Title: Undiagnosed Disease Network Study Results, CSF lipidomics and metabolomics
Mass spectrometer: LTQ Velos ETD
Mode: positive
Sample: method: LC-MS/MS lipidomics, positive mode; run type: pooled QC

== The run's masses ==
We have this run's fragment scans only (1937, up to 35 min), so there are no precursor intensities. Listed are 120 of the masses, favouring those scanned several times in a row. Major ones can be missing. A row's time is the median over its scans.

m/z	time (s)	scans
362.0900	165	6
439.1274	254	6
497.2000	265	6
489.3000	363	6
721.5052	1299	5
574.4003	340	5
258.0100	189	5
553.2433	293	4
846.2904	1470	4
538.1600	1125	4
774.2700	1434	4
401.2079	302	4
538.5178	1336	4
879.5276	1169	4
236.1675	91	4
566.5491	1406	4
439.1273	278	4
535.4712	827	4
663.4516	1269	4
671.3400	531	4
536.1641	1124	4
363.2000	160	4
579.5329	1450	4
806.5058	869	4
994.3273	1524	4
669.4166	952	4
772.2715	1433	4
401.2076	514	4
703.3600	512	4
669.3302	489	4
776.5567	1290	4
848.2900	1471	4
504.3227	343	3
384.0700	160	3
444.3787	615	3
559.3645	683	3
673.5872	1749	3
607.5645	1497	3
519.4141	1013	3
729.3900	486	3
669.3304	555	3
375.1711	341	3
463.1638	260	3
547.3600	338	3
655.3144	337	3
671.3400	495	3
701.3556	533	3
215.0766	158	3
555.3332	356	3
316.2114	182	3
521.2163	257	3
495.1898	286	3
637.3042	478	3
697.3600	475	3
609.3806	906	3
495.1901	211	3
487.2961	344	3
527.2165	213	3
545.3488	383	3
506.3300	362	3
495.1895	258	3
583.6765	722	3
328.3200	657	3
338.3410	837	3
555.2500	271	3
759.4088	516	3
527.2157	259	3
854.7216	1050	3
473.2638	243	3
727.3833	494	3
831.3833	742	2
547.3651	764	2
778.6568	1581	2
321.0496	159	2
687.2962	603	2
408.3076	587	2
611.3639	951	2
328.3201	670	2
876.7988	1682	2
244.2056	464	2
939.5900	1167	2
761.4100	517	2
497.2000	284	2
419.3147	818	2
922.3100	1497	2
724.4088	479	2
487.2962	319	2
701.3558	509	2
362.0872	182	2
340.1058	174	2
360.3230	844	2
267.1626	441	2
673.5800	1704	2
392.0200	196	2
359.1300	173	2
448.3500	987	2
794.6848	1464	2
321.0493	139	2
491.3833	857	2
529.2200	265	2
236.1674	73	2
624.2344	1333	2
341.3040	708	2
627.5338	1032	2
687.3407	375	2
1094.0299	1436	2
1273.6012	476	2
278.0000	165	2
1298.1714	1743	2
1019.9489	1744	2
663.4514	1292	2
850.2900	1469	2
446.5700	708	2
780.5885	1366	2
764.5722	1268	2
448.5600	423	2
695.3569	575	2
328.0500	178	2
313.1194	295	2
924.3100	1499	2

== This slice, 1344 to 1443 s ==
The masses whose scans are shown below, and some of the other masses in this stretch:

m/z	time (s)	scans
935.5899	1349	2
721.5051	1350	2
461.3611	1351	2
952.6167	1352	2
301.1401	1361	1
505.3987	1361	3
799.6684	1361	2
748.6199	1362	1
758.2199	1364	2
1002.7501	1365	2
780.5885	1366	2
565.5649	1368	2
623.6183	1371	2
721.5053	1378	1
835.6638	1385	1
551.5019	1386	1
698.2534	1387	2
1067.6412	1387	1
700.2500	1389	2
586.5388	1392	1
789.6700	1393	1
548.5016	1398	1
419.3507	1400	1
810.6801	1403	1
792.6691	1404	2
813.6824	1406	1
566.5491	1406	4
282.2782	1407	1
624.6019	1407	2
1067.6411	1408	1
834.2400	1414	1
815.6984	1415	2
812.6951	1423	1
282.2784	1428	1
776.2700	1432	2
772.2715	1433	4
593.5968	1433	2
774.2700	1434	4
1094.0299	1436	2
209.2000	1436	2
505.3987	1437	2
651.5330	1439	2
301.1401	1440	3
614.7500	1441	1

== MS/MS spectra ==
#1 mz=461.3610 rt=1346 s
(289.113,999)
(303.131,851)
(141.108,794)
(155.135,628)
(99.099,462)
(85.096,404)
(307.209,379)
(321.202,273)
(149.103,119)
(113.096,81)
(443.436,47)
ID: Best ion formula, uncertain: C29H49O4+. A better scan would help confirm this. Some main peaks are unassigned, so the spectrum may be mixed.

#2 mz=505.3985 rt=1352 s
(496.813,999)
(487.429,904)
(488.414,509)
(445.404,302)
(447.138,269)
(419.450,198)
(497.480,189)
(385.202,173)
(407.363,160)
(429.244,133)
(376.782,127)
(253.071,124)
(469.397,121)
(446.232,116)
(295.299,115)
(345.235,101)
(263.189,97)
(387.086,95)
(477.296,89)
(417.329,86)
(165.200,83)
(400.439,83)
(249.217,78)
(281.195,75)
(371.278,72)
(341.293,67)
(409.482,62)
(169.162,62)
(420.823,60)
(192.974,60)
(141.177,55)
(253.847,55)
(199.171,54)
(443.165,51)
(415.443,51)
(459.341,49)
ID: Best ion formula, uncertain: C30H53N2O4+. A better scan would help confirm this. Some main peaks are unassigned, so the spectrum may be mixed.

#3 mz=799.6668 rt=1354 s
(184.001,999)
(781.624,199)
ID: Best ion formula, uncertain: C46H92N2O6P+.
Fragment ions:
184.001: C3H7NO6P+

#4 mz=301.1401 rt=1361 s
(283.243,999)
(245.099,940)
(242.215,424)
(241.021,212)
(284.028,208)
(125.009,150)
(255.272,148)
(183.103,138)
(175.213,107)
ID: Composition C16H22NaO4+; not identified further. This ion alone may not settle the call.

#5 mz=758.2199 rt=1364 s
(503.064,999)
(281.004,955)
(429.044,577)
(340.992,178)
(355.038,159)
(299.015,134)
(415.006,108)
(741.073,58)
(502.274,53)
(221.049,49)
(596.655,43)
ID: Likely siloxane background ion. A better scan would help confirm this.

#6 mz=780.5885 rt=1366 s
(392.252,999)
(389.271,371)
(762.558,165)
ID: Composition C45H83NO7P+; not identified further. A better scan would help confirm this.

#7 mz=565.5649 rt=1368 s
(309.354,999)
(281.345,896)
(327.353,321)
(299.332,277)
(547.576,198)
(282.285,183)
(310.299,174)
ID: Composition C36H73N2O2+; not identified further. A better scan would help confirm this.

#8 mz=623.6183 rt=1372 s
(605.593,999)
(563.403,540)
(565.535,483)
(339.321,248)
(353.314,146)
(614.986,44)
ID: Likely inorganic or metal-containing ion.

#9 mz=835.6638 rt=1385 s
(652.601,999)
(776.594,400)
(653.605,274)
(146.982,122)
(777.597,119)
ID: Lipid SM 42:2;O2 (C47H93N2O6P, [M+Na]+); chains and positions are not fixed.
Fragment ions:
146.982: C2H5NaO4P+
776.594: C44H84NNaO6P+

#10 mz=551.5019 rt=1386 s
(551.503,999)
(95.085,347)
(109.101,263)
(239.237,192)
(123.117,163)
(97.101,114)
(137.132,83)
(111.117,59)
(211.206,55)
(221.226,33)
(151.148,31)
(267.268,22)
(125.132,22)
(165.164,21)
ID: Composition C35H67O4+; not identified further.
Fragment ions:
95.085: C7H11+
97.101: C7H13+
109.101: C8H13+
111.117: C8H15+
123.117: C9H15+
125.132: C9H17+
137.132: C10H17+
151.148: C11H19+
165.164: C12H21+
211.206: C14H27O+
221.226: C16H29+
239.237: C16H31O+
267.268: C18H35O+
551.503: precursor

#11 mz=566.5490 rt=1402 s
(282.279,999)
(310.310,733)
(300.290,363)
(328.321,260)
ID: Ion C36H72NO3+, likely [M+H]+ of C36H71NO3; structure open. Class: Fatty Acyls.
Fragment ions:
282.279: C18H36NO+
300.290: C18H38NO2+
310.310: C20H40NO+
328.321: C20H42NO2+
Ranked candidates for C36H71NO3 [M+H]+:
N-hexadecanoyl-N-(2-hydroxyethyl)octadecanamide, CCCCCCCCCCCCCCCCCC(=O)N(CCO)C(=O)CCCCCCCCCCCCCCC 6%
CCCCCCCCCCCCCCCCCC(=O)NCCOC(=O)CCCCCCCCCCCCCCC (in silico) 3%
CCCCCCCCCCCCCCCCCC(=O)OCCNC(=O)CCCCCCCCCCCCCCC (in silico) 3%
something else 88%

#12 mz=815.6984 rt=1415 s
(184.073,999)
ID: Ion C47H96N2O6P+, likely [M+H]+ of C47H95N2O6P; structure open. Class: Sphingolipids.
Fragment ions:
184.073: C5H15NO4P+

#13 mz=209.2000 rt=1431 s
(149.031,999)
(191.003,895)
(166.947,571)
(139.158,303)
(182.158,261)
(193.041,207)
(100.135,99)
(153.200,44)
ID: Best ion formula, uncertain: C13H25N2+. A better scan would help confirm this. Some main peaks are unassigned, so the spectrum may be mixed.

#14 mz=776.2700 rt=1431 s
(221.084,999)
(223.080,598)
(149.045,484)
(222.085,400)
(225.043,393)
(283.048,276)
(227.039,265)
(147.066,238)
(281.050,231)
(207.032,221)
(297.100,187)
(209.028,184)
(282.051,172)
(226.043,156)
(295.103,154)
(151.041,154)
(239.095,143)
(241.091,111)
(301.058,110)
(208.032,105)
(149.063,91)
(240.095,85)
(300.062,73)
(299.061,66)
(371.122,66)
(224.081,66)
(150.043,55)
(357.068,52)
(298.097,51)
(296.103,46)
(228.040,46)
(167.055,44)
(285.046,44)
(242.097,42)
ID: Likely siloxane background ion.

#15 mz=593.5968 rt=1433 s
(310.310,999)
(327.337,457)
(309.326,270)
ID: Likely CCCCCCCCCCCCCCCCCC(=O)NCCNC(=O)CCCCCCCCCCCCCCCCC or a close isomer (C38H76N2O2, [M+H]+). Class: Fatty Acyls.
Fragment ions:
309.326: C20H41N2+
310.310: C20H40NO+
327.337: C20H43N2O+

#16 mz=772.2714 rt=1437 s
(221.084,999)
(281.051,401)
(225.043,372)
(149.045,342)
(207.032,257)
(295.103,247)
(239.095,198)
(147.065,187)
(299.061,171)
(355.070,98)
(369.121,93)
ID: Fragments with one fitting formula: 149.045 C5H9O5+, 147.065 C6H11O4+.

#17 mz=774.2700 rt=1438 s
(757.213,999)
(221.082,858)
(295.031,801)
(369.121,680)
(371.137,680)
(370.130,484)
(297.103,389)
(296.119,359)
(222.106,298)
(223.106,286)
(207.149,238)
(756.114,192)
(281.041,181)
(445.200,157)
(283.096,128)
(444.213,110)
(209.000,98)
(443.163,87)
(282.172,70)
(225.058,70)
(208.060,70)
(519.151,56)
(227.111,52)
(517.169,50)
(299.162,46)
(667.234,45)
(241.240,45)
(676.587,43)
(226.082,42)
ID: Likely siloxane background ion. A better scan would help confirm this.

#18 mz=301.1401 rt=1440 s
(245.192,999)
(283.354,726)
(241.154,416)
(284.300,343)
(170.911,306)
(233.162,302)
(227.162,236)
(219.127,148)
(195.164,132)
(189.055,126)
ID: Best ion formula, uncertain: C16H22NaO4+. A better scan would help confirm this.

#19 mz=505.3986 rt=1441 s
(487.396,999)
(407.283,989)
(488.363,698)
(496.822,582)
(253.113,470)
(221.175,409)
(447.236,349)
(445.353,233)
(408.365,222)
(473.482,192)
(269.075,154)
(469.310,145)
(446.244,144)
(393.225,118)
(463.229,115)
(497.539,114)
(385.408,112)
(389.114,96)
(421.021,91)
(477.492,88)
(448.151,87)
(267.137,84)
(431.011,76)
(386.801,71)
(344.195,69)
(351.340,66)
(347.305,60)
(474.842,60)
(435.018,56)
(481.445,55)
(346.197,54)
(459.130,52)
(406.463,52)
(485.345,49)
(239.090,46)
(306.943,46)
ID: Best ion formula, uncertain: C30H53N2O4+. A better scan would help confirm this.

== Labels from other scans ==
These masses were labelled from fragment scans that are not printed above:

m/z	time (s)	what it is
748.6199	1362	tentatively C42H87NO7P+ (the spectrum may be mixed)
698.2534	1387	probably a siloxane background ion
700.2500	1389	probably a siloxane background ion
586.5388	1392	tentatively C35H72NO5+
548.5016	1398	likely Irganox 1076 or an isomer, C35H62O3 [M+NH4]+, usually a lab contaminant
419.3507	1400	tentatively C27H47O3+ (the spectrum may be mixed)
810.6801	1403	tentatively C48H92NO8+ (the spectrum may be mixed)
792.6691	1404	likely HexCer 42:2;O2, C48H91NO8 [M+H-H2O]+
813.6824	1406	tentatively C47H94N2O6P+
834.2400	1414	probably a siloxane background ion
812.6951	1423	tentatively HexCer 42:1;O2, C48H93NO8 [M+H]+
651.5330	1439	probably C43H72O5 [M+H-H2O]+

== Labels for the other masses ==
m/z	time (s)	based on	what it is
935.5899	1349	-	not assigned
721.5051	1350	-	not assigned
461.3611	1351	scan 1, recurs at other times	tentatively C29H49O4+ (the spectrum may be mixed) (perhaps background, or a peak's tail)
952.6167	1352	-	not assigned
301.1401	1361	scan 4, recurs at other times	probably C16H22NaO4+ (perhaps background, or a peak's tail)
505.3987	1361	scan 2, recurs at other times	tentatively C30H53N2O4+ (the spectrum may be mixed) (perhaps background, or a peak's tail)
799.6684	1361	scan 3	tentatively C46H92N2O6P+
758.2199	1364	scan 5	probably a siloxane background ion
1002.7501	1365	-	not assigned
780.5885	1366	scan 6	probably C45H83NO7P+
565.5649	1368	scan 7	probably C36H73N2O2+
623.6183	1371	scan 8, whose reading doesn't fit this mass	not assigned
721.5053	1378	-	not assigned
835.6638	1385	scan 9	SM 42:2;O2, C47H93N2O6P [M+Na]+
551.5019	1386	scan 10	C35H67O4+
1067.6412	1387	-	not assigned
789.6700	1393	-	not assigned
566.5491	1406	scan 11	probably C36H71NO3 [M+H]+
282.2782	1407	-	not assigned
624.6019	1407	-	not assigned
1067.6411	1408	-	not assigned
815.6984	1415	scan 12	probably C47H95N2O6P [M+H]+
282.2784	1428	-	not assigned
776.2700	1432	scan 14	probably a siloxane background ion
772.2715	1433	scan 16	not assigned
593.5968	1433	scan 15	likely CCCCCCCCCCCCCCCCCC(=O)NCCNC(=O)CCCCCCCCCCCCCCCCC or an isomer, C38H76N2O2 [M+H]+, usually a lab contaminant
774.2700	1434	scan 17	probably a siloxane background ion
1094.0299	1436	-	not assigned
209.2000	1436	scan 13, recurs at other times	tentatively C13H25N2+ (the spectrum may be mixed) (perhaps background, or a peak's tail)
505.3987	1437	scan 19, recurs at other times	tentatively C30H53N2O4+ (perhaps background, or a peak's tail)
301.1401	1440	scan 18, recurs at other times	tentatively C16H22NaO4+ (perhaps background, or a peak's tail)
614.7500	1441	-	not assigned